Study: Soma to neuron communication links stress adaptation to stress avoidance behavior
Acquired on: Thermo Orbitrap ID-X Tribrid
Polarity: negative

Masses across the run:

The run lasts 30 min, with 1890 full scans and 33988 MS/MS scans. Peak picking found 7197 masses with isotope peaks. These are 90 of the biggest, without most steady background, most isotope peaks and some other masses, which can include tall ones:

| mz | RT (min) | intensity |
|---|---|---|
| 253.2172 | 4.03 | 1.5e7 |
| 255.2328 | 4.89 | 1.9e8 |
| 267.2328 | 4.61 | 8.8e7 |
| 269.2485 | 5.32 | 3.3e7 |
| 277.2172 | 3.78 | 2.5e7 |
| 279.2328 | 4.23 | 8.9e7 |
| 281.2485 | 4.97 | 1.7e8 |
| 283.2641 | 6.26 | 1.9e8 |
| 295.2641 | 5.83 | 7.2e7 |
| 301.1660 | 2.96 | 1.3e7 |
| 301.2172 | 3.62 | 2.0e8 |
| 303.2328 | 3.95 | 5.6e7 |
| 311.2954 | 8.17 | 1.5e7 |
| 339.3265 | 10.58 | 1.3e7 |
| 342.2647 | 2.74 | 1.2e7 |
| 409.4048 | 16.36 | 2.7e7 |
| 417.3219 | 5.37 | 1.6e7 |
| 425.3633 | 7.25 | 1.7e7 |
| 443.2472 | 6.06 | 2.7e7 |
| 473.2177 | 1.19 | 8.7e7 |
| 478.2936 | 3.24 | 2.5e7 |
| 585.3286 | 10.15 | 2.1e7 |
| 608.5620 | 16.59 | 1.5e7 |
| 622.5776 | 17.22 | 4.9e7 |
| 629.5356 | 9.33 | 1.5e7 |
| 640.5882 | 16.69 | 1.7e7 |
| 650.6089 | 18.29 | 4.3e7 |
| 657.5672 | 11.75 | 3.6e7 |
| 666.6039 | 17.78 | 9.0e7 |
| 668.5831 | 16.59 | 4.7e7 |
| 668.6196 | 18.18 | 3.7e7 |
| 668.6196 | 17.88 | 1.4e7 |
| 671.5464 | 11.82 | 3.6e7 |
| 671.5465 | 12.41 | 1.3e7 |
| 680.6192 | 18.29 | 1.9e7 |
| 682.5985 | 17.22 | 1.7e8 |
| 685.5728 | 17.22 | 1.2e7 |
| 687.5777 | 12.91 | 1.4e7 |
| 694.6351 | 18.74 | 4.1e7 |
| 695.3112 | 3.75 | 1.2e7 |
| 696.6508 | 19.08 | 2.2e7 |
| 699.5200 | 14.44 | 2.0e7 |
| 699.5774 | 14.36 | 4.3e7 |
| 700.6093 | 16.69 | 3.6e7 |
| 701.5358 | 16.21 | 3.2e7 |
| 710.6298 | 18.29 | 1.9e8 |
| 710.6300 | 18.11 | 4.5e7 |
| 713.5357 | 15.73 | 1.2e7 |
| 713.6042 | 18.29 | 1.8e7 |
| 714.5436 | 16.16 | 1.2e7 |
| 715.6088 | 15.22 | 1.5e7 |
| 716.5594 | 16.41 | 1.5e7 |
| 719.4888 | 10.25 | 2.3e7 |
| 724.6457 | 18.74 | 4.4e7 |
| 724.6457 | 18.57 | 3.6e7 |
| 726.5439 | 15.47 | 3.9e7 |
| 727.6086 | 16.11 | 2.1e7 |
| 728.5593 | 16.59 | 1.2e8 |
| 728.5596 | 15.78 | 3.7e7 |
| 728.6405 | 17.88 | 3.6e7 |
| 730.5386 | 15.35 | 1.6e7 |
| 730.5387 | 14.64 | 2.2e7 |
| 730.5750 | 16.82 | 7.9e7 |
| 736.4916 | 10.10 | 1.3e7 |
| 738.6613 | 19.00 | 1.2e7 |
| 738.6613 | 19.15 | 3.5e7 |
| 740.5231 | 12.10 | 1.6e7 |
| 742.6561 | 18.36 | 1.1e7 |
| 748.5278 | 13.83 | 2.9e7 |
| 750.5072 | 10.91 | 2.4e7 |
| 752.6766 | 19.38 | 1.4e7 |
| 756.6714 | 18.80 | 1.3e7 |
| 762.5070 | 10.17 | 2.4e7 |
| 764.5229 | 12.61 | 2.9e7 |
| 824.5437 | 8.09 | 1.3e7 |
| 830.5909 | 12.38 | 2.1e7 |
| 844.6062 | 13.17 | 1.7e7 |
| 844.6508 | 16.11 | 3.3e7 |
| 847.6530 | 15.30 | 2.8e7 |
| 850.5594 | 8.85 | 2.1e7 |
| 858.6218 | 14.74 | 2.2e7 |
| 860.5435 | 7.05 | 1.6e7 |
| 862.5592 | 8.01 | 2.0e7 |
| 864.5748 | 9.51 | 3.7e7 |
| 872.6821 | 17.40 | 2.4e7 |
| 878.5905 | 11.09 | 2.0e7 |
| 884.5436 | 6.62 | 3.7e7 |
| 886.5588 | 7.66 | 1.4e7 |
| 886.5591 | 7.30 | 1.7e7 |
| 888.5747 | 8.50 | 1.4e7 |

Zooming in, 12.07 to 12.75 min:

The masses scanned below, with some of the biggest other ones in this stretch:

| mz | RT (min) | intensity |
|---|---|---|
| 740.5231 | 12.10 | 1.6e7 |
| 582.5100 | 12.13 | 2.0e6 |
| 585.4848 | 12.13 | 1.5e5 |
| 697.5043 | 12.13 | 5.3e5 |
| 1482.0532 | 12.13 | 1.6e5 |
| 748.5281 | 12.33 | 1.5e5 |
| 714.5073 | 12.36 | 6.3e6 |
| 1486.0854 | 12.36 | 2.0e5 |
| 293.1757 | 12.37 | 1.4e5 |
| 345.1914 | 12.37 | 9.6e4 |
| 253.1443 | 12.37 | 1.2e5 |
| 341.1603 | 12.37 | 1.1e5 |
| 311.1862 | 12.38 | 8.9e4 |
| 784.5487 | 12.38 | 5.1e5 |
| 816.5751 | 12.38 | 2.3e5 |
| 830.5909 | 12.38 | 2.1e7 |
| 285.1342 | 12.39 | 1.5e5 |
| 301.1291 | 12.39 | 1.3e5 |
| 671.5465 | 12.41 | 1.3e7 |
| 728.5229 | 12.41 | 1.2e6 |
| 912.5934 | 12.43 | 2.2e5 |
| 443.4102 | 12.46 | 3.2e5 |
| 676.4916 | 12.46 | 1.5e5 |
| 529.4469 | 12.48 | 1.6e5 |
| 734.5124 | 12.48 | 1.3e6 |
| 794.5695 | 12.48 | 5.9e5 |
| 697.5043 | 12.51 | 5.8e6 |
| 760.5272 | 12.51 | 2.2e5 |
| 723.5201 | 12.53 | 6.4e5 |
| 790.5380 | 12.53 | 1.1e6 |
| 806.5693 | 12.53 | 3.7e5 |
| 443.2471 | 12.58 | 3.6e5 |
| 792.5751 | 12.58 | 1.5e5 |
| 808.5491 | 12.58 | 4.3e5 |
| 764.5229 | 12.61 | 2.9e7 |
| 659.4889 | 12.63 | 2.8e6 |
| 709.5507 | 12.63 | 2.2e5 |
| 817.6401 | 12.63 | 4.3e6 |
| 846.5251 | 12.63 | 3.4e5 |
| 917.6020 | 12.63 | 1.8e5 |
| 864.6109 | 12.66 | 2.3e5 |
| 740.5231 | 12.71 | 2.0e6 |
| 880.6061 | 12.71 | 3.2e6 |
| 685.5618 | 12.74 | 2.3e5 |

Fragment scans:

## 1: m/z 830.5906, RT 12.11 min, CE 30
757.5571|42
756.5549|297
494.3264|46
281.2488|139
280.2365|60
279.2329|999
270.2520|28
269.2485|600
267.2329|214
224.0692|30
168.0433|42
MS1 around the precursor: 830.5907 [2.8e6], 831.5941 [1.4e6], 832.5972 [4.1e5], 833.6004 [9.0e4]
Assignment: PC 17:0_18:2, C43H82NO8P, [M+CH3COO]-; phosphatidylcholine by its class-specific fragments.
Annotated peaks:
- 756.5549 = C42H79NO8P- loss of C3H6O2
- 494.3264 = C24H49NO7P-
- 281.2488 = C18H33O2-
- 279.2329 = C18H31O2-
- 269.2485 = C17H33O2-
- 267.2329 = C17H31O2-
- 168.0433 = C4H11NO4P-

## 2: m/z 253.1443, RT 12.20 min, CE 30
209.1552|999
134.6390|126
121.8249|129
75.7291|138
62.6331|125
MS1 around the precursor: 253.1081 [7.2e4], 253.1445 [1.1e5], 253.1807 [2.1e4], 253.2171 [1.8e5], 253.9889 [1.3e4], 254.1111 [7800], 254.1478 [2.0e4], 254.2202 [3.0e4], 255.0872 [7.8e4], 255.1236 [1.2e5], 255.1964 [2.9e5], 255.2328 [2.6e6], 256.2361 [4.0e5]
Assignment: Ion C14H21O4-, likely [M-H]- of C14H22O4; structure open. A better scan would help confirm this. The spectrum may be mixed.
Chance of each structure for C14H22O4 [M-H]-:
- C=C1C(=O)OC(CCCCCCCC)C1C(=O)O (23%)
- 4-methyl-2-octyl-5-oxo-2H-furan-3-carboxylic acid, CCCCCCCCC1OC(=O)C(C)=C1C(=O)O (4%)
- none of these (73%)
Annotated peaks:
- 209.1552 = C13H21O2- loss of CO2

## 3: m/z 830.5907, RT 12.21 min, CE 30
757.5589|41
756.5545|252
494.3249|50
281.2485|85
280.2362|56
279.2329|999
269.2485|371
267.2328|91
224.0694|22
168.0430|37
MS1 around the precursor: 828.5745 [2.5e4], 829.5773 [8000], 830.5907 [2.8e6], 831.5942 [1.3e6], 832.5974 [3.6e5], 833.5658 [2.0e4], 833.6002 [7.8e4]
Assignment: [M+CH3COO]- of PC 17:0_18:2, C43H82NO8P (rule-based lipid annotation).
Annotated peaks:
- 756.5545 = C42H79NO8P- loss of C3H6O2
- 494.3249 = C24H49NO7P-
- 281.2485 = C18H33O2-
- 279.2329 = C18H31O2-
- 269.2485 = C17H33O2-
- 267.2328 = C17H31O2-

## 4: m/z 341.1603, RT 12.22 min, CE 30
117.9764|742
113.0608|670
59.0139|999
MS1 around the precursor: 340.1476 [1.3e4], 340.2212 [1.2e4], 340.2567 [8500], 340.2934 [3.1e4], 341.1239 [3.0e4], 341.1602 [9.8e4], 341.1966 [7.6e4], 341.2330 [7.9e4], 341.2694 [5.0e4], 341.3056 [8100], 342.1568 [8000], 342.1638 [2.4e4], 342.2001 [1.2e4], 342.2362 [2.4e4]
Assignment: Best ion formula, uncertain: C17H25O7-. The spectrum may be mixed.
Annotated peaks:
- 113.0608 = C6H9O2-
- 59.0139 = C2H3O2-

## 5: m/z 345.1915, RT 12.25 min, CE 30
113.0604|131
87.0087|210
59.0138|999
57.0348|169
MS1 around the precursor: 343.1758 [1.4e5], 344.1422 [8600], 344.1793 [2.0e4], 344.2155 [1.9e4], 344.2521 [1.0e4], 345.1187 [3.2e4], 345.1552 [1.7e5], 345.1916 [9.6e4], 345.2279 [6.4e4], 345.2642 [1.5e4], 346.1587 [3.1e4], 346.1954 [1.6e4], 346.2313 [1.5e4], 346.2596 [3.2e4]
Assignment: The ion is C17H29O7-.
Annotated peaks:
- 113.0604 = C6H9O2-
- 87.0087 = C3H3O3-
- 59.0138 = C2H3O2-
- 57.0348 = C3H5O-

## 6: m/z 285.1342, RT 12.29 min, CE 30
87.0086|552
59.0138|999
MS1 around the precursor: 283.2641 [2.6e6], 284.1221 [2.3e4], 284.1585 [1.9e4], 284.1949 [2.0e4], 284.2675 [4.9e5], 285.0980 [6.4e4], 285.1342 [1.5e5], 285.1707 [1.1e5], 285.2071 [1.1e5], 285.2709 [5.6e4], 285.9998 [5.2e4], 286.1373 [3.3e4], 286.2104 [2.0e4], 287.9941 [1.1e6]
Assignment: The ion is C14H21O6-.
Annotated peaks:
- 87.0086 = C3H3O3-
- 59.0138 = C2H3O2-

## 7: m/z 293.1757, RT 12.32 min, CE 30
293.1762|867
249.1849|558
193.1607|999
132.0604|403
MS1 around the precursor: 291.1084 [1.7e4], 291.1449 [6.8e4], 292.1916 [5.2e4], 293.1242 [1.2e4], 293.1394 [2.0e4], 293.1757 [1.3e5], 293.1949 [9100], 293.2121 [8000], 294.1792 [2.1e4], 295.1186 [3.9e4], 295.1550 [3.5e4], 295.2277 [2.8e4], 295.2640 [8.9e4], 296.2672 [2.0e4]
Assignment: Ion C17H25O4-, likely [M-H]- of C17H26O4; structure open.
Annotated peaks:
- 293.1762 = precursor
- 193.1607 = C13H21O-

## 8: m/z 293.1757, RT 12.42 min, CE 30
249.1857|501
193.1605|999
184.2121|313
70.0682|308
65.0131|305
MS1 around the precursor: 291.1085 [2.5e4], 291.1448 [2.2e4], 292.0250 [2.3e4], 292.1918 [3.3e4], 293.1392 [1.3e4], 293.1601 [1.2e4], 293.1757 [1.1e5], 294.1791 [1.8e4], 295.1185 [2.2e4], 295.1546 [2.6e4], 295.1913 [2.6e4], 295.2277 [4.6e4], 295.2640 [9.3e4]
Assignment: The ion is C17H25O4-.
Annotated peaks:
- 249.1857 = C16H25O2- loss of CO2
- 193.1605 = C13H21O-

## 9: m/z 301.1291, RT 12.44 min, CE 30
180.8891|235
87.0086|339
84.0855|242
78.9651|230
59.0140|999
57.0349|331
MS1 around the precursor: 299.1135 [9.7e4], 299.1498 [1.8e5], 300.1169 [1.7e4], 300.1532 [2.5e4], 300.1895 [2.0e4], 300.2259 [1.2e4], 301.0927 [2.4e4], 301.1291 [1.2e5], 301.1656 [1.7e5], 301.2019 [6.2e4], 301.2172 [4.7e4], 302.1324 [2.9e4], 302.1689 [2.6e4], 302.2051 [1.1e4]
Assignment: The ion is C14H21O7-.
Annotated peaks:
- 87.0086 = C3H3O3-
- 59.0140 = C2H3O2-
- 57.0349 = C3H5O-

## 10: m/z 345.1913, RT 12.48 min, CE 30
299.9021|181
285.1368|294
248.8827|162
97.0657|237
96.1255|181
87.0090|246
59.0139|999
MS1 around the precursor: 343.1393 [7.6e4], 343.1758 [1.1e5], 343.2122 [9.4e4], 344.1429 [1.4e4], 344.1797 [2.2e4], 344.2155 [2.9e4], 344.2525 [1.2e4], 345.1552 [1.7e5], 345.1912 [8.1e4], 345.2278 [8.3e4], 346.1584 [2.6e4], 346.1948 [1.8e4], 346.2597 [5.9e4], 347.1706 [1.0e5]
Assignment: Best ion formula, uncertain: C17H29O7-. The spectrum may be mixed.
Annotated peaks:
- 97.0657 = C6H9O-
- 87.0090 = C3H3O3-
- 59.0139 = C2H3O2-

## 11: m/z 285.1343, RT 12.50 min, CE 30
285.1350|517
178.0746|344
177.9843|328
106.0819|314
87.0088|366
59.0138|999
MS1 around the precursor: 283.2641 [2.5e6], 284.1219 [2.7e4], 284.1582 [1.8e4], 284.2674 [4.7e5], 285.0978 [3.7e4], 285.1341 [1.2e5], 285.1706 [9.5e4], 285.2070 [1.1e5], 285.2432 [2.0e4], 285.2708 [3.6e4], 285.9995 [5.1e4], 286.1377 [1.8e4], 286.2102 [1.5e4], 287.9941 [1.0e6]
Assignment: Best ion formula, uncertain: C14H21O6-. The spectrum may be mixed.
Annotated peaks:
- 285.1350 = precursor
- 87.0088 = C3H3O3-
- 59.0138 = C2H3O2-

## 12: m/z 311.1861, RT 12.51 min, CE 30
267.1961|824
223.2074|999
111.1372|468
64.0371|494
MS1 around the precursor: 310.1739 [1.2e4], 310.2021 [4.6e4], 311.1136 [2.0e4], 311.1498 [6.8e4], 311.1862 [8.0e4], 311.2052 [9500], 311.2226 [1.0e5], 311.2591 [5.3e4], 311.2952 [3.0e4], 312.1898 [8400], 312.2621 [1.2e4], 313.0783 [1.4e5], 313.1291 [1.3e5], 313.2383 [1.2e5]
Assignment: Ion C17H27O5-, likely [M-H]- of C17H28O5; structure open. The spectrum may be mixed.
Chance of each structure for C17H28O5 [M-H]-:
- COC(C)(C)CCCC(C)CC=C(C(=O)O)C(C)=CC(=O)O (47%)
- none of these (53%)
Annotated peaks:
- 267.1961 = C16H27O3- loss of CO2
- 223.2074 = C15H27O- loss of C2O4

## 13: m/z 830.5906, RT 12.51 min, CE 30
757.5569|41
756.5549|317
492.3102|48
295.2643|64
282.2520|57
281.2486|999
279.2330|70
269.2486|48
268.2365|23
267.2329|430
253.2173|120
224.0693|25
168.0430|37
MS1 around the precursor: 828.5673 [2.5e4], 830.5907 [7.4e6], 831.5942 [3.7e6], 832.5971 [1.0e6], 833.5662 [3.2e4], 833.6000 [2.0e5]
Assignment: PC 17:1_18:1, C43H82NO8P, [M+CH3COO]-; phosphatidylcholine by its class-specific fragments.
Annotated peaks:
- 756.5549 = C42H79NO8P- loss of C3H6O2
- 492.3102 = C24H47NO7P-
- 295.2643 = C19H35O2-
- 281.2486 = C18H33O2-
- 279.2330 = C18H31O2-
- 269.2486 = C17H33O2-
- 267.2329 = C17H31O2-
- 253.2173 = C16H29O2-

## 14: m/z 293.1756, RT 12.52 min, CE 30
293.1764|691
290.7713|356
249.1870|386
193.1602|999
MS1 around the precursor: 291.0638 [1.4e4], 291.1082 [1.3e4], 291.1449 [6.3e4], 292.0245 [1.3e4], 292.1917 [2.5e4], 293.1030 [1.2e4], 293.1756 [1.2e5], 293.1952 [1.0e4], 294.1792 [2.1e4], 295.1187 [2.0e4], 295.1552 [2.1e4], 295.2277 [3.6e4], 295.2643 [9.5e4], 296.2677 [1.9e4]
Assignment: Ion C17H25O4-, likely [M-H]- of C17H26O4; structure open.
Annotated peaks:
- 293.1764 = precursor
- 193.1602 = C13H21O-

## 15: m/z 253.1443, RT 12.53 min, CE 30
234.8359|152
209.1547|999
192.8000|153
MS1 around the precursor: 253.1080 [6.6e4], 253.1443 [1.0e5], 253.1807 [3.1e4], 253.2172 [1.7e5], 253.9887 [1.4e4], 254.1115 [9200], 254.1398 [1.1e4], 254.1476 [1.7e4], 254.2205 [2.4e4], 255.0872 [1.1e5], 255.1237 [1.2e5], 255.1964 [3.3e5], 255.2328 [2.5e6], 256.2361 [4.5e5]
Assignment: Ion C14H21O4-, likely [M-H]- of C14H22O4; structure open. The spectrum may be mixed.
Chance of each structure for C14H22O4 [M-H]-:
- C=C1C(=O)OC(CCCCCCCC)C1C(=O)O (26%)
- 4-methyl-2-octyl-5-oxo-2H-furan-3-carboxylic acid, CCCCCCCCC1OC(=O)C(C)=C1C(=O)O (4%)
- none of these (70%)
Annotated peaks:
- 209.1547 = C13H21O2- loss of CO2

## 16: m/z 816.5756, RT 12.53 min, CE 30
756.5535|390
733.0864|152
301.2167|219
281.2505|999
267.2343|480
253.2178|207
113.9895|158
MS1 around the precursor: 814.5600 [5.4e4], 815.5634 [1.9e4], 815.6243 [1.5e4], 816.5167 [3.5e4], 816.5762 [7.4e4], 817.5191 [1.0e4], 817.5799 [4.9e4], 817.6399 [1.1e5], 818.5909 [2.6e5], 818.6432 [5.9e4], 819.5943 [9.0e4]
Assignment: The ion is C44H83NO10P-. A better scan would help confirm this.

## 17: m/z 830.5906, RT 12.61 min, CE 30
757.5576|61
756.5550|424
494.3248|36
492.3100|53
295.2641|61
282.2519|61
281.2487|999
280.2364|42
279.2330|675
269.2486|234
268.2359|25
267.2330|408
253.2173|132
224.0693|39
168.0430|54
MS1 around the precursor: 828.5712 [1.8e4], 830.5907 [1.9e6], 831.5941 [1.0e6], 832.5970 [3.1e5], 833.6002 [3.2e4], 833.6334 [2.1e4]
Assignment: Lipid: PC 35:2 (C43H82NO8P, [M+CH3COO]-).
Annotated peaks:
- 756.5550 = C42H79NO8P- loss of C3H6O2
- 492.3100 = C24H47NO7P-
- 295.2641 = C19H35O2-
- 281.2487 = C18H33O2-
- 279.2330 = C18H31O2-
- 269.2486 = C17H33O2-
- 267.2330 = C17H31O2-
- 253.2173 = C16H29O2-
- 168.0430 = C4H11NO4P-

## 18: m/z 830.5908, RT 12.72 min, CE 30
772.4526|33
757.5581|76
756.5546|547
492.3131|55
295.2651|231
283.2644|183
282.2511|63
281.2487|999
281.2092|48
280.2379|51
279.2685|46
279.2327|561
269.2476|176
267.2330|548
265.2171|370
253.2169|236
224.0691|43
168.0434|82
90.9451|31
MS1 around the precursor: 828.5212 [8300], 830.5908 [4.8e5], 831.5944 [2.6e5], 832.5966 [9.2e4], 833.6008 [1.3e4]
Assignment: Level 3: PC 35:2 | C43H82NO8P | [M+CH3COO]-.
Annotated peaks:
- 756.5546 = C42H79NO8P- loss of C3H6O2
- 295.2651 = C19H35O2-
- 283.2644 = C18H35O2-
- 281.2487 = C18H33O2-
- 279.2685 = C19H35O-
- 279.2327 = C18H31O2-
- 269.2476 = C17H33O2-
- 267.2330 = C17H31O2-
- 265.2171 = C17H29O2-
- 253.2169 = C16H29O2-
- 224.0691 = C7H15NO5P-
- 168.0434 = C4H11NO4P-

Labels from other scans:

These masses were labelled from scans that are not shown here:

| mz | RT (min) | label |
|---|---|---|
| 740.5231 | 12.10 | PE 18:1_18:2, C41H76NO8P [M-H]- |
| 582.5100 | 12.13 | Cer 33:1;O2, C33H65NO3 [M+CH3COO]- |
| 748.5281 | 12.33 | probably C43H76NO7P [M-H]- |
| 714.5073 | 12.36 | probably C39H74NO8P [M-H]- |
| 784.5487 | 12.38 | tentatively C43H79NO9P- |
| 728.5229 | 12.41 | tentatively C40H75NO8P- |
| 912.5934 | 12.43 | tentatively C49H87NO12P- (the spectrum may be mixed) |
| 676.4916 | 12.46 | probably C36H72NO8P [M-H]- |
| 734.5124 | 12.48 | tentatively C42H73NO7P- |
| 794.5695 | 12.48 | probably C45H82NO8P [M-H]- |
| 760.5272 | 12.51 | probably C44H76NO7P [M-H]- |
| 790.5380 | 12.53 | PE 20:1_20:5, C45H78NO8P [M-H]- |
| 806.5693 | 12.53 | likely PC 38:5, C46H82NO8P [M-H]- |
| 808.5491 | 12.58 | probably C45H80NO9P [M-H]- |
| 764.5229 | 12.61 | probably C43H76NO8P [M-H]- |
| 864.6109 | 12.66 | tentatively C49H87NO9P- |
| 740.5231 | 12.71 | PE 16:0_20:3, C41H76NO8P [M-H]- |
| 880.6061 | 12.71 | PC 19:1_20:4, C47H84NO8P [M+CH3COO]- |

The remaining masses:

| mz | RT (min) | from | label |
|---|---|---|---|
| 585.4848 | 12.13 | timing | probably [M+NO3]- of the molecule that gives 582.5100 (Cer 33:1;O2) |
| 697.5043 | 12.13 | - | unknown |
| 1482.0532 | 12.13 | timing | probably [2M-H]- of the molecule that gives 740.5231 (PE 18:1_18:2) |
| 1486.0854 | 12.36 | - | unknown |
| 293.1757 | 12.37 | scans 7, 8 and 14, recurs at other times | probably C17H26O4 [M-H]- (perhaps background, or a peak's tail) |
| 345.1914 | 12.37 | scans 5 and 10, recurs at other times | C17H29O7- (perhaps background, or a peak's tail) |
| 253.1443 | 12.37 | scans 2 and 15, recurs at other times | probably C14H22O4 [M-H]- (the spectrum may be mixed) (perhaps background, or a peak's tail) |
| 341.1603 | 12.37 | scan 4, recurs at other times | tentatively C17H25O7- (the spectrum may be mixed) (perhaps background, or a peak's tail) |
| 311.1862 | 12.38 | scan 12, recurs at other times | probably C17H28O5 [M-H]- (the spectrum may be mixed) (perhaps background, or a peak's tail) |
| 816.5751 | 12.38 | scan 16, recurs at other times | probably C44H83NO10P- (perhaps background, or a peak's tail) |
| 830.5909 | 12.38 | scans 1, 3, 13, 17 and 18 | PC 17:0_18:2, C43H82NO8P [M+CH3COO]- |
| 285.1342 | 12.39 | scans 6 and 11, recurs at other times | C14H21O6- (perhaps background, or a peak's tail) |
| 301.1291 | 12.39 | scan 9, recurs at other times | C14H21O7- (perhaps background, or a peak's tail) |
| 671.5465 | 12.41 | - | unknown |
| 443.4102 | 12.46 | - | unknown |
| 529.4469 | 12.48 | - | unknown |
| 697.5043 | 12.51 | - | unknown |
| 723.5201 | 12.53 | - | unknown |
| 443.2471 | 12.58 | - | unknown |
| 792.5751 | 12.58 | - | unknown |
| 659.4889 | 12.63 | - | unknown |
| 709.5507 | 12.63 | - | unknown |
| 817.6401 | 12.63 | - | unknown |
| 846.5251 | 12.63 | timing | probably [M-H+CH3COONa]- of the molecule that gives 764.5229 (C43H76NO8P) |
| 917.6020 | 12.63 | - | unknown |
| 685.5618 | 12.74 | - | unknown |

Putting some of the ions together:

- At 12.10 min, 2 masses probably come from one molecule, PE 18:1_18:2 (C41H76NO8P): 740.5231 [M-H]- and 1482.0532 [2M-H]-.
- At 12.13 min, 2 masses probably come from one molecule, Cer 33:1;O2 (C33H65NO3): 582.5100 [M+CH3COO]- and 585.4848 [M+NO3]-.
- At 12.61 min, 2 masses probably come from one molecule, C43H76NO8P: 764.5229 [M-H]- and 846.5251 [M-H+CH3COONa]-.